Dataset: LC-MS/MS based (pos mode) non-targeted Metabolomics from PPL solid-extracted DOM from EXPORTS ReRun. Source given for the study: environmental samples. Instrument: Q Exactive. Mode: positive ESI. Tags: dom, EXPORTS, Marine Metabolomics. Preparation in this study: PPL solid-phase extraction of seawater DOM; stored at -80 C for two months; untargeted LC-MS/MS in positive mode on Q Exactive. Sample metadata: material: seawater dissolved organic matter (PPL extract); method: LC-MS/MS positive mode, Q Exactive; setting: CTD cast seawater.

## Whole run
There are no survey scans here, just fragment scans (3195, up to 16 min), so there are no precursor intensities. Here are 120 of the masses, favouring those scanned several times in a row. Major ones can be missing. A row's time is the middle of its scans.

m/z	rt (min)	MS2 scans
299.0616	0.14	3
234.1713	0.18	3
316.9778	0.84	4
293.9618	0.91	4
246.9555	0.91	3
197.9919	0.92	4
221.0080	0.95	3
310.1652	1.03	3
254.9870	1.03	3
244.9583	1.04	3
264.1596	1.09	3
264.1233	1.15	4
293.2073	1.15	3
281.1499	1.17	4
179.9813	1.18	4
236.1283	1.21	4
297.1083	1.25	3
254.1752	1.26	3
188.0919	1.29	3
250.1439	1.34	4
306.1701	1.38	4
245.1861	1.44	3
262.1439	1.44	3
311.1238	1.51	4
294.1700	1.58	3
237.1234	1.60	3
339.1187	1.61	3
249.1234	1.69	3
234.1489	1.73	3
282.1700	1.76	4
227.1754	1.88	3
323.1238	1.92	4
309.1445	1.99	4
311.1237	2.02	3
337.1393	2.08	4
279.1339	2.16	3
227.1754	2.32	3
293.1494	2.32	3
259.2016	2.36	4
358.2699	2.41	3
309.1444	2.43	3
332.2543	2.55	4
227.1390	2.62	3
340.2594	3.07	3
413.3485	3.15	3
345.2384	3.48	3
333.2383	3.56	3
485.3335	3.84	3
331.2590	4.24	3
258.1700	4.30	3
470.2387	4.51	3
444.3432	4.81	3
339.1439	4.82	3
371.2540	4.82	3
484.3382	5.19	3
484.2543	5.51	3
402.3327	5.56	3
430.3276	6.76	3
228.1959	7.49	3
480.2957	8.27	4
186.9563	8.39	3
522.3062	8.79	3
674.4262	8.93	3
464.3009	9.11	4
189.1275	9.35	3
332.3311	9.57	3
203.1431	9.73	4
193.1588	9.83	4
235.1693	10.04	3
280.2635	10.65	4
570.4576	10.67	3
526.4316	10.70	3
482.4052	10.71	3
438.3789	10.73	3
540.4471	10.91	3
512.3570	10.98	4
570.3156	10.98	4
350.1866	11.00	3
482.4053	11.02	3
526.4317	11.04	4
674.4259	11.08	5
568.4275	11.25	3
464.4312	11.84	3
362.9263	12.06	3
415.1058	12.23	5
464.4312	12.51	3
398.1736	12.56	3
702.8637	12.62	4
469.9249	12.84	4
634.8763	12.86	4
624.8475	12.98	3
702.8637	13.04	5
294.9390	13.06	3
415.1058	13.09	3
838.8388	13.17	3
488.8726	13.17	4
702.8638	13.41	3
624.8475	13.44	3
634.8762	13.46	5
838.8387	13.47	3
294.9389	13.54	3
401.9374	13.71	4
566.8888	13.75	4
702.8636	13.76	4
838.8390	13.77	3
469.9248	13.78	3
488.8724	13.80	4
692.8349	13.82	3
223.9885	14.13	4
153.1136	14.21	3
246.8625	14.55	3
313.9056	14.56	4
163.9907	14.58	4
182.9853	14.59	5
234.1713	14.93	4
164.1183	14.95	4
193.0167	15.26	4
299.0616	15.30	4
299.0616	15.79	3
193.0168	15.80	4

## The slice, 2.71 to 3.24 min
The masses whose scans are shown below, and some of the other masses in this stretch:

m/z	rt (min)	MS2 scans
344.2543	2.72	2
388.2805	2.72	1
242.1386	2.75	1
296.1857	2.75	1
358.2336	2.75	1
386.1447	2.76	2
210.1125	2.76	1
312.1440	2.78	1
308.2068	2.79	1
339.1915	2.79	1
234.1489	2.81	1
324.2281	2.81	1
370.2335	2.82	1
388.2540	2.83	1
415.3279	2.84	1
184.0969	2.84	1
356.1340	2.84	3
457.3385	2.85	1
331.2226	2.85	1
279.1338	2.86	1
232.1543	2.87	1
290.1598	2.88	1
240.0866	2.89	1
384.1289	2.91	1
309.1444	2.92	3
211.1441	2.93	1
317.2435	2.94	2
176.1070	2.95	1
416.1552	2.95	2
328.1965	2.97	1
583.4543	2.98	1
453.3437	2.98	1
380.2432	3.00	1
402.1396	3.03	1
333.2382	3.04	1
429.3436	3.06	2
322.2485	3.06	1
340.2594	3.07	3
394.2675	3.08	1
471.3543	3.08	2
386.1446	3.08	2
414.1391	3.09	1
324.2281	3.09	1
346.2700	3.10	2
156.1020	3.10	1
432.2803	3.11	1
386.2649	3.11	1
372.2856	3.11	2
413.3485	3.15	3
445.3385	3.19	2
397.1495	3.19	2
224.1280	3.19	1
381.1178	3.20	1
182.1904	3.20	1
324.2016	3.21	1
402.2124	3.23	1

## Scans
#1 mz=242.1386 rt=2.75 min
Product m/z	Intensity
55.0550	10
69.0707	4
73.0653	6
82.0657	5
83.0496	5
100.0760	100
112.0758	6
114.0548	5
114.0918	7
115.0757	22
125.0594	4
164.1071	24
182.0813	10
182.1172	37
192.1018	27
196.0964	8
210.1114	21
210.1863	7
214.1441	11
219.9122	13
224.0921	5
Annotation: Composition C12H20NO4+; not identified further.
Fragment ions:
- 214.1441 C11H20NO3+ (loss of CO)
- 192.1018 C11H14NO2+
- 182.1172 C10H16NO2+ (loss of C2H4O2)
- 182.0813 C9H12NO3+ (loss of C3H8O)
- 164.1071 C10H14NO+ (loss of C2H6O3)
- 125.0594 C7H9O2+
- 115.0757 C6H11O2+
- 114.0918 C6H12NO+
- 114.0548 C5H8NO2+
- 112.0758 C6H10NO+
- 100.0760 C5H10NO+
- 83.0496 C5H7O+
- 82.0657 C5H8N+
- 73.0653 C4H9O+
- 69.0707 C5H9+
- 55.0550 C4H7+

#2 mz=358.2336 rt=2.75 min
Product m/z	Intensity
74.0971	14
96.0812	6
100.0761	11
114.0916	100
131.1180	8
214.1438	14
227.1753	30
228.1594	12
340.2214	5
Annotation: C17H32N3O5+; most likely C17H31N3O5 as [M+H]+. No structure assigned.
Ranked candidates for C17H31N3O5 [M+H]+:
- NC(=O)CCCCCNC(=O)CCCCCNC(=O)CCCC(=O)O (in silico), p=0.16
- something else, p=0.84
Fragment ions:
- 228.1594 C12H22NO3+
- 227.1753 C12H23N2O2+
- 214.1438 C11H20NO3+
- 131.1180 C6H15N2O+
- 114.0916 C6H12NO+
- 100.0761 C5H10NO+
- 96.0812 C6H10N+
- 74.0971 C4H12N+

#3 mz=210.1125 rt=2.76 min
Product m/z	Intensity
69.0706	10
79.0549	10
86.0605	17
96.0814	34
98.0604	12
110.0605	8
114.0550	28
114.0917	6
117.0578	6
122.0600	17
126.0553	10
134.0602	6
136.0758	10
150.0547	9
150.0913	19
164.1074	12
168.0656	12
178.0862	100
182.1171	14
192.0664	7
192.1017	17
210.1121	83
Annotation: Composition C11H16NO3+; not identified further.
Fragment ions:
- 210.1121 C11H16NO3+ (precursor)
- 192.1017 C11H14NO2+ (loss of H2O)
- 178.0862 C10H12NO2+ (loss of CH4O)
- 168.0656 C8H10NO3+ (loss of C3H6)
- 164.1074 C10H14NO+ (loss of CH2O2)
- 150.0913 C9H12NO+ (loss of C2H4O2)
- 150.0547 C8H8NO2+ (loss of C3H8O)
- 136.0758 C8H10NO+ (loss of C3H6O2)
- 134.0602 C8H8NO+ (loss of C3H8O2)
- 126.0553 C6H8NO2+ (loss of C5H8O)
- 122.0600 C7H8NO+ (loss of C4H8O2)
- 114.0917 C6H12NO+ (loss of C5H4O2)
- 114.0550 C5H8NO2+ (loss of C6H8O)
- 110.0605 C6H8NO+
- 98.0604 C5H8NO+
- 96.0814 C6H10N+
- 86.0605 C4H8NO+
- 79.0549 C6H7+
- 69.0706 C5H9+

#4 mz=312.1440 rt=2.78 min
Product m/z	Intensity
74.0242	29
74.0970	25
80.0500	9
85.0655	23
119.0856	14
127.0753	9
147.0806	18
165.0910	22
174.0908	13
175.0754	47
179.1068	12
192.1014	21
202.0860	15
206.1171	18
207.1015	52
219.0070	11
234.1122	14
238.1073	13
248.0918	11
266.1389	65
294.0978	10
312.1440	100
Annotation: C15H22NO6+; most likely C15H21NO6 as [M+H]+. No structure assigned.
Ranked candidates for C15H21NO6 [M+H]+:
- Domoic acid, CC(=CC=CC(C)C(=O)O)C1CNC(C(=O)O)C1CC(=O)O, p=0.40
- something else, p=0.60
Fragment ions:
- 312.1440 C15H22NO6+ (precursor)
- 266.1389 C14H20NO4+ (loss of CH2O2)
- 248.0918 C13H14NO4+
- 238.1073 C12H16NO4+ (loss of C3H6O2)
- 234.1122 C13H16NO3+ (loss of C2H6O3)
- 207.1015 C12H15O3+
- 202.0860 C12H12NO2+
- 179.1068 C11H15O2+
- 175.0754 C11H11O2+
- 165.0910 C10H13O2+
- 147.0806 C10H11O+
- 127.0753 C7H11O2+
- 119.0856 C9H11+
- 85.0655 C5H9O+
- 80.0500 C5H6N+
- 74.0970 C4H12N+
- 74.0242 C2H4NO2+

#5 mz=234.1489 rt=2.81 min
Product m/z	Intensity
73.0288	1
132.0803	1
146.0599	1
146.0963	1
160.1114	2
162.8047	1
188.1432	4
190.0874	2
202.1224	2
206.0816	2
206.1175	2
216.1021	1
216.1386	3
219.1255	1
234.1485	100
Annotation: Composition C14H20NO2+; not identified further.
Fragment ions:
- 234.1485 C14H20NO2+ (precursor)
- 219.1255 C13H17NO2+•
- 216.1386 C14H18NO+ (loss of H2O)
- 206.1175 C12H16NO2+ (loss of C2H4)
- 202.1224 C13H16NO+ (loss of CH4O)
- 190.0874 C11H12NO2+ (loss of C3H8)
- 188.1432 C13H18N+ (loss of CH2O2)
- 146.0963 C10H12N+ (loss of C4H8O2)
- 146.0599 C9H8NO+ (loss of C5H12O)
- 132.0803 C9H10N+
- 73.0288 C3H5O2+

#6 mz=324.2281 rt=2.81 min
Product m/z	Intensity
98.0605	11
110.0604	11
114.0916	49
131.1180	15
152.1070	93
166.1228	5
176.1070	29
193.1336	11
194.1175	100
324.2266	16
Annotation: Composition C17H30N3O3+; not identified further.
Fragment ions:
- 324.2266 C17H30N3O3+ (precursor)
- 194.1175 C11H16NO2+
- 193.1336 C11H17N2O+
- 176.1070 C11H14NO+
- 166.1228 C10H16NO+
- 152.1070 C9H14NO+
- 131.1180 C6H15N2O+
- 114.0916 C6H12NO+
- 110.0604 C6H8NO+
- 98.0605 C5H8NO+

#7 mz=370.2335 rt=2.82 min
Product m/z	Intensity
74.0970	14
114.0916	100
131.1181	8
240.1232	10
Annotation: Ion formula probably C18H32N3O5+.
Fragment ions:
- 240.1232 C12H18NO4+
- 131.1181 C6H15N2O+
- 114.0916 C6H12NO+
- 74.0970 C4H12N+

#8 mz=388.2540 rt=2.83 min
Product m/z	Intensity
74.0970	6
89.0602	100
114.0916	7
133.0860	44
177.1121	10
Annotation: Best structure, with high confidence: Octaethylene glycol, OCCOCCOCCOCCOCCOCCOCCOCCO (C16H34O9, [M+NH4]+).
Ranked candidates for C16H34O9 [M+NH4]+:
- Octaethylene glycol, OCCOCCOCCOCCOCCOCCOCCOCCO, p=0.90
- something else, p=0.10
Fragment ions:
- 177.1121 C8H17O4+ (*CCOCCOCCOCCO)
- 133.0860 C6H13O3+ (*CCOCCOCCO)
- 89.0602 C4H9O2+ (*CCOCCO)

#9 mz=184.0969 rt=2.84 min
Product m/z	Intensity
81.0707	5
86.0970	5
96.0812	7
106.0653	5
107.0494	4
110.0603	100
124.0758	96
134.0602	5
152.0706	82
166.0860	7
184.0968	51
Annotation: C9H14NO3+; most likely C9H13NO3 as [M+H]+. No structure assigned.
Fragment ions:
- 184.0968 C9H14NO3+ (precursor)
- 166.0860 C9H12NO2+ (loss of H2O)
- 152.0706 C8H10NO2+ (loss of CH4O)
- 134.0602 C8H8NO+
- 124.0758 C7H10NO+ (loss of C2H4O2)
- 110.0603 C6H8NO+ (loss of C3H6O2)
- 107.0494 C7H7O+ (loss of C2H7NO2)
- 106.0653 C7H8N+ (loss of C2H6O3)
- 96.0812 C6H10N+ (loss of C3H4O3)
- 86.0970 C5H12N+ (loss of C4H2O3)
- 81.0707 C6H9+

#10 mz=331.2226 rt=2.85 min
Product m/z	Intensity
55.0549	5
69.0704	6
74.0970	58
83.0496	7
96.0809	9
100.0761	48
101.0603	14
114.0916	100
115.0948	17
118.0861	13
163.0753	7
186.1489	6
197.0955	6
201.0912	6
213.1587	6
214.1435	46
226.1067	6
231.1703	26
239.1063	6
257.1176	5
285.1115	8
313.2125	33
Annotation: C16H31N2O5+; most likely C16H30N2O5 as [M+H]+. No structure assigned.
Fragment ions:
- 313.2125 C16H29N2O4+ (loss of H2O)
- 231.1703 C11H23N2O3+
- 214.1435 C11H20NO3+
- 186.1489 C10H20NO2+
- 163.0753 C10H11O2+
- 118.0861 C5H12NO2+
- 114.0916 C6H12NO+
- 101.0603 C5H9O2+
- 100.0761 C5H10NO+
- 96.0809 C6H10N+
- 83.0496 C5H7O+
- 74.0970 C4H12N+
- 69.0704 C5H9+
- 55.0549 C4H7+

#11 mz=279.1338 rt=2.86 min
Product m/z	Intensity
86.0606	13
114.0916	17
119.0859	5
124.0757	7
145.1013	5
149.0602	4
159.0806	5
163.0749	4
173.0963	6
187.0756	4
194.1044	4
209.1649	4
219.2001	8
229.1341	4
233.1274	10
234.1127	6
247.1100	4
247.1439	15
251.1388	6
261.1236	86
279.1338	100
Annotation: Composition C14H19N2O4+; not identified further.
Fragment ions:
- 279.1338 C14H19N2O4+ (precursor)
- 261.1236 C14H17N2O3+ (loss of H2O)
- 251.1388 C13H19N2O3+ (loss of CO)
- 234.1127 C13H16NO3+ (loss of CH3NO)
- 187.0756 C12H11O2+ (loss of C2H8N2O2)
- 173.0963 C12H13O+
- 163.0749 C10H11O2+
- 159.0806 C11H11O+
- 149.0602 C9H9O2+
- 145.1013 C11H13+
- 124.0757 C7H10NO+
- 119.0859 C9H11+
- 114.0916 C6H12NO+
- 86.0606 C4H8NO+

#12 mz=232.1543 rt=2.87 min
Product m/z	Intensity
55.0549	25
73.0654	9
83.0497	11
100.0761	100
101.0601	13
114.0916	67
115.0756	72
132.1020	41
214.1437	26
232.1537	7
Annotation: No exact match. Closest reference: 3-hydroxypentanoyl 5-aminovaleric acid, CCC(O)CC(=O)NCCCCC(=O)O ([M+H]+ 218.1387), shifted by +14.0157 (+CH2). That gives C11H21NO4 ([M+H]+). Probably one more CH2 (methylated form or homolog); the site is not known. Treat the relationship as a lead only.
Fragment ions:
- 232.1537 C11H22NO4+ (precursor)
- 214.1437 C11H20NO3+ (loss of H2O)
- 132.1020 C6H14NO2+
- 115.0756 C6H11O2+
- 114.0916 C6H12NO+
- 101.0601 C5H9O2+
- 100.0761 C5H10NO+
- 83.0497 C5H7O+
- 73.0654 C4H9O+
- 55.0549 C4H7+

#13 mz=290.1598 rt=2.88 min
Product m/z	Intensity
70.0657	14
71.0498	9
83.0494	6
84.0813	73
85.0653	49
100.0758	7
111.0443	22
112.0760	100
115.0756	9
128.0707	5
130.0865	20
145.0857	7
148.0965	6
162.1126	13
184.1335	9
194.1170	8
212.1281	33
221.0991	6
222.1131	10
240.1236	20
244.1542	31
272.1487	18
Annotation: C13H24NO6+; most likely C13H23NO6 as [M+H]+. No structure assigned.
Fragment ions:
- 244.1542 C12H22NO4+ (loss of CH2O2)
- 240.1236 C12H18NO4+
- 222.1131 C12H16NO3+
- 212.1281 C11H18NO3+ (loss of C2H6O3)
- 184.1335 C10H18NO2+
- 162.1126 C7H16NO3+
- 148.0965 C6H14NO3+
- 145.0857 C7H13O3+
- 130.0865 C6H12NO2+
- 128.0707 C6H10NO2+
- 115.0756 C6H11O2+
- 112.0760 C6H10NO+
- 111.0443 C6H7O2+
- 100.0758 C5H10NO+
- 85.0653 C5H9O+
- 84.0813 C5H10N+
- 83.0494 C5H7O+
- 71.0498 C4H7O+
- 70.0657 C4H8N+

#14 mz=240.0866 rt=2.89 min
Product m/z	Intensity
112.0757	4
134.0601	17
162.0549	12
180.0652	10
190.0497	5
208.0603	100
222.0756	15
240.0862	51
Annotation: C11H14NO5+; most likely C11H13NO5 as [M+H]+. No structure assigned.
Fragment ions:
- 240.0862 C11H14NO5+ (precursor)
- 208.0603 C10H10NO4+ (loss of CH4O)
- 190.0497 C10H8NO3+
- 180.0652 C9H10NO3+ (loss of C2H4O2)
- 162.0549 C9H8NO2+ (loss of C2H6O3)
- 134.0601 C8H8NO+
- 112.0757 C6H10NO+

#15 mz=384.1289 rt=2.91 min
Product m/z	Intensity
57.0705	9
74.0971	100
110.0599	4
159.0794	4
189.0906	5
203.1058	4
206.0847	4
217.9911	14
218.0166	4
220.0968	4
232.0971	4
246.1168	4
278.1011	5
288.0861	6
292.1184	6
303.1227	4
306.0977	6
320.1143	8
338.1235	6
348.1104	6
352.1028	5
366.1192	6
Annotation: Ion formula probably C17H22NO9+.
Fragment ions:
- 366.1192 C17H20NO8+ (loss of H2O)
- 352.1028 C16H18NO8+ (loss of CH4O)
- 338.1235 C16H20NO7+ (loss of CH2O2)
- 320.1143 C16H18NO6+ (loss of CH2O2 + H2O)
- 306.0977 C15H16NO6+ (loss of C2H6O3)
- 292.1184 C15H18NO5+ (loss of C2H4O4)
- 232.0971 C13H14NO3+
- 220.0968 C12H14NO3+
- 189.0906 C12H13O2+
- 110.0599 C6H8NO+
- 74.0971 C4H12N+
- 57.0705 C4H9+

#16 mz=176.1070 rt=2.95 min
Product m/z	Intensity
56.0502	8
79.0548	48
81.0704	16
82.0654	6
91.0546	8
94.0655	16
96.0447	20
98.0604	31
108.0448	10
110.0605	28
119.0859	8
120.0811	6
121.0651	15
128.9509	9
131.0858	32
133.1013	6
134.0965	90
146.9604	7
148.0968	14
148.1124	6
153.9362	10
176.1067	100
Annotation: Composition C11H14NO+; not identified further.
Fragment ions:
- 176.1067 C11H14NO+ (precursor)
- 148.1124 C10H14N+ (loss of CO)
- 134.0965 C9H12N+ (loss of C2H2O)
- 133.1013 C10H13+ (loss of HNCO)
- 131.0858 C10H11+ (loss of CH3NO)
- 121.0651 C8H9O+ (loss of C3H5N)
- 120.0811 C8H10N+ (loss of C3H4O)
- 119.0859 C9H11+ (loss of C2H3NO)
- 110.0605 C6H8NO+ (loss of C5H6)
- 108.0448 C6H6NO+ (loss of C5H8)
- 98.0604 C5H8NO+ (loss of C6H6)
- 96.0447 C5H6NO+ (loss of C6H8)
- 94.0655 C6H8N+ (loss of C5H6O)
- 91.0546 C7H7+ (loss of C4H7NO)
- 82.0654 C5H8N+ (loss of C6H6O)
- 81.0704 C6H9+ (loss of C5H5NO)
- 79.0548 C6H7+ (loss of C5H7NO)
- 56.0502 C3H6N+

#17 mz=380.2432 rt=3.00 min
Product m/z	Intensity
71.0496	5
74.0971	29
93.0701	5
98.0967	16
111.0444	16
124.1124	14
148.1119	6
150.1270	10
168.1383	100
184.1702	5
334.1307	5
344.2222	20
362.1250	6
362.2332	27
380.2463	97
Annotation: Composition C21H34NO5+; not identified further.
Fragment ions:
- 380.2463 C21H34NO5+ (precursor)
- 362.2332 C21H32NO4+ (loss of H2O)
- 344.2222 C21H30NO3+ (loss of 2 H2O)
- 184.1702 C11H22NO+
- 168.1383 C10H18NO+
- 148.1119 C10H14N+
- 124.1124 C8H14N+
- 111.0444 C6H7O2+
- 98.0967 C6H12N+
- 93.0701 C7H9+
- 74.0971 C4H12N+
- 71.0496 C4H7O+

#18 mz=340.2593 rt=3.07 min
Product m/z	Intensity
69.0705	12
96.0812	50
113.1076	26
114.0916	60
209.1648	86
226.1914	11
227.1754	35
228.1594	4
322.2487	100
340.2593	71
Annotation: Composition C18H34N3O3+; not identified further.
Fragment ions:
- 340.2593 C18H34N3O3+ (precursor)
- 228.1594 C12H22NO3+
- 227.1754 C12H23N2O2+
- 226.1914 C12H24N3O+
- 209.1648 C12H21N2O+
- 114.0916 C6H12NO+
- 113.1076 C6H13N2+
- 96.0812 C6H10N+
- 69.0705 C5H9+

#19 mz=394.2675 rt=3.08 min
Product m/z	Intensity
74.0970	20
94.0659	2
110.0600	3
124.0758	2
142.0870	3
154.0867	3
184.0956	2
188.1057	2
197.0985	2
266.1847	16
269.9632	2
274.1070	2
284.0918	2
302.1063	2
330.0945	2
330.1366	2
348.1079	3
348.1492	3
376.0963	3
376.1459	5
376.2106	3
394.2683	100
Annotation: C19H37N3NaO4+; most likely C19H37N3O4 as [M+Na]+. No structure assigned. This ion alone may not settle the call.
Fragment ions:
- 394.2683 C19H37N3NaO4+ (precursor)
- 266.1847 C12H25N3NaO2+
- 188.1057 C10H15NNaO+
- 184.0956 C7H15NNaO3+
- 154.0867 C8H12NO2+
- 142.0870 C7H12NO2+
- 124.0758 C7H10NO+
- 110.0600 C6H8NO+
- 94.0659 C6H8N+
- 74.0970 C4H12N+

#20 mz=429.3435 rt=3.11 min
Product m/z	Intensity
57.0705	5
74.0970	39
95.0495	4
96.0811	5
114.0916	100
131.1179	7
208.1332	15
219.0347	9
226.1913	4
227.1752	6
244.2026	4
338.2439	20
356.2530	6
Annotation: Small ions: 131.1179 C6H15N2O+, 114.0916 C6H12NO+, 96.0811 C6H10N+, 74.0970 C4H12N+. Candidate ion formulas, none certain: C22H45N4O4+ 0.12.

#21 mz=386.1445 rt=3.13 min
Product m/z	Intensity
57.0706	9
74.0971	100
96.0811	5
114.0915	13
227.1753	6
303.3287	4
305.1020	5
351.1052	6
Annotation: Ion formula probably C17H24NO9+. This scan alone may not settle the call.
Fragment ions:
- 305.1020 C16H17O6+
- 57.0706 C4H9+

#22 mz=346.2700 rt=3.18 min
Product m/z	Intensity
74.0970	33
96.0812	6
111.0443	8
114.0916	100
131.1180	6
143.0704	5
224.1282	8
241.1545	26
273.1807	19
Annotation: Candidate ion formulas, none certain: C17H36N3O4+ 0.51. If C17H36N3O4+: fragments: 143.0704 C7H11O3+, 131.1180 C6H15N2O+, 114.0916 C6H12NO+, 111.0443 C6H7O2+, 96.0812 C6H10N+, 74.0970 C4H12N+.

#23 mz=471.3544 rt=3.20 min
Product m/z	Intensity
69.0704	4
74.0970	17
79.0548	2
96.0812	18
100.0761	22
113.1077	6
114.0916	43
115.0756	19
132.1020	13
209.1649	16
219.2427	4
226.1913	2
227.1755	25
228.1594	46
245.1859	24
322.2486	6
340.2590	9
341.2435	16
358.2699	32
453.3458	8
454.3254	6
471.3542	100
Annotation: Likely NCCCCCC(=O)NCCCCCC(=O)NCCCCCC(=O)NCCCCCC(=O)O (C24H46N4O5, [M+H]+).
Ranked candidates for C24H46N4O5 [M+H]+:
- NCCCCCC(=O)NCCCCCC(=O)NCCCCCC(=O)NCCCCCC(=O)O, p=0.75
- something else, p=0.25
Fragment ions:
- 471.3542 C24H47N4O5+ (precursor)
- 453.3458 C24H45N4O4+ (loss of H2O)
- 341.2435 C18H33N2O4+ (*CCCCCC(=O)NCCCCCC(=O)NCCCCCC(=O)O)
- 245.1859 C12H25N2O3+ (*NCCCCCC(=O)NCCCCCC(=O)O)
- 228.1594 C12H22NO3+ (*CCCCCC(=O)NCCCCCC(=O)O)
- 227.1755 C12H23N2O2+ (*C(=O)CCCCCNC(=O)CCCCCN)
- 226.1913 C12H24N3O+
- 209.1649 C12H21N2O+
- 132.1020 C6H14NO2+ (*NCCCCCC(=O)O)
- 115.0756 C6H11O2+ (*CCCCCC(=O)O)
- 114.0916 C6H12NO+ (*C(=O)CCCCCN)
- 113.1077 C6H13N2+
- 100.0761 C5H10NO+
- 96.0812 C6H10N+
- 79.0548 C6H7+
- 74.0970 C4H12N+ (*CCCCN)
- 69.0704 C5H9+

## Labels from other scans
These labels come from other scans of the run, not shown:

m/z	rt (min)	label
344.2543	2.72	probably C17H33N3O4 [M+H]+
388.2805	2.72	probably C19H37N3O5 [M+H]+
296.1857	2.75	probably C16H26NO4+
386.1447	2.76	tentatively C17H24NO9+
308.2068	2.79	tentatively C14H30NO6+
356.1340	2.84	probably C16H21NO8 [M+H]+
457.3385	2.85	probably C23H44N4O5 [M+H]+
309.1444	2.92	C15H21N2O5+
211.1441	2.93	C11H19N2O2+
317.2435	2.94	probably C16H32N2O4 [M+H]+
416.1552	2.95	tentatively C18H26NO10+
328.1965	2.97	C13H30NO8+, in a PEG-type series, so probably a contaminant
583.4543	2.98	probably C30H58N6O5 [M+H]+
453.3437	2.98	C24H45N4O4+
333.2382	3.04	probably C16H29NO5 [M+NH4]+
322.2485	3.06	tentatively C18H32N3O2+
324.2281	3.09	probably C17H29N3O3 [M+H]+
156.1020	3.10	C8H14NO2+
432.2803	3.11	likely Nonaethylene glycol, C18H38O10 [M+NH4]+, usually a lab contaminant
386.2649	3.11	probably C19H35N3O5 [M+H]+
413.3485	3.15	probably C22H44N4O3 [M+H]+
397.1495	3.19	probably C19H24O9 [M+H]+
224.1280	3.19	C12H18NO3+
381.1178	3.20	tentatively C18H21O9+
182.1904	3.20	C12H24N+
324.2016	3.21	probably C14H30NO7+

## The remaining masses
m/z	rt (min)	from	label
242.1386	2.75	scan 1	C12H20NO4+
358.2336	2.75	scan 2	probably C17H31N3O5 [M+H]+
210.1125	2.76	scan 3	C11H16NO3+
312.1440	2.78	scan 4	probably C15H21NO6 [M+H]+
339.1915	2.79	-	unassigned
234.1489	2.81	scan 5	C14H20NO2+
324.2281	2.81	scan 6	C17H30N3O3+
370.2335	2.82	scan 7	tentatively C18H32N3O5+
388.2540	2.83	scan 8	Octaethylene glycol, C16H34O9 [M+NH4]+, usually a lab contaminant
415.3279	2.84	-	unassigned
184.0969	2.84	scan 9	probably C9H13NO3 [M+H]+
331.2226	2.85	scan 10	probably C16H30N2O5 [M+H]+
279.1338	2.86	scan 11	C14H19N2O4+
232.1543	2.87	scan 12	probably C11H21NO4 [M+H]+
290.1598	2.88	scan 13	probably C13H23NO6 [M+H]+
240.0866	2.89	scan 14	probably C11H13NO5 [M+H]+
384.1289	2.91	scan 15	tentatively C17H22NO9+
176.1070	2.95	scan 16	C11H14NO+
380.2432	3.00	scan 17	C21H34NO5+
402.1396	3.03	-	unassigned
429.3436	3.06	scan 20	unassigned
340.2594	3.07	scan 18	C18H34N3O3+
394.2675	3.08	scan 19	probably C19H37N3O4 [M+Na]+
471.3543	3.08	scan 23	likely NCCCCCC(=O)NCCCCCC(=O)NCCCCCC(=O)NCCCCCC(=O)O, C24H46N4O5 [M+H]+, usually a lab contaminant
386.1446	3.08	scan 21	tentatively C17H24NO9+
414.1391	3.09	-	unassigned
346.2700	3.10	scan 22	unassigned
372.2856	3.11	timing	probably [M+H]+ of the molecule that gives 394.2675 (C19H37N3O4)
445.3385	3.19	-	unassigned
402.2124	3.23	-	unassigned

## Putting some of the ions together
- At 3.08 min, 2 masses probably come from one molecule, C19H37N3O4: 394.2675 [M+Na]+ and 372.2856 [M+H]+.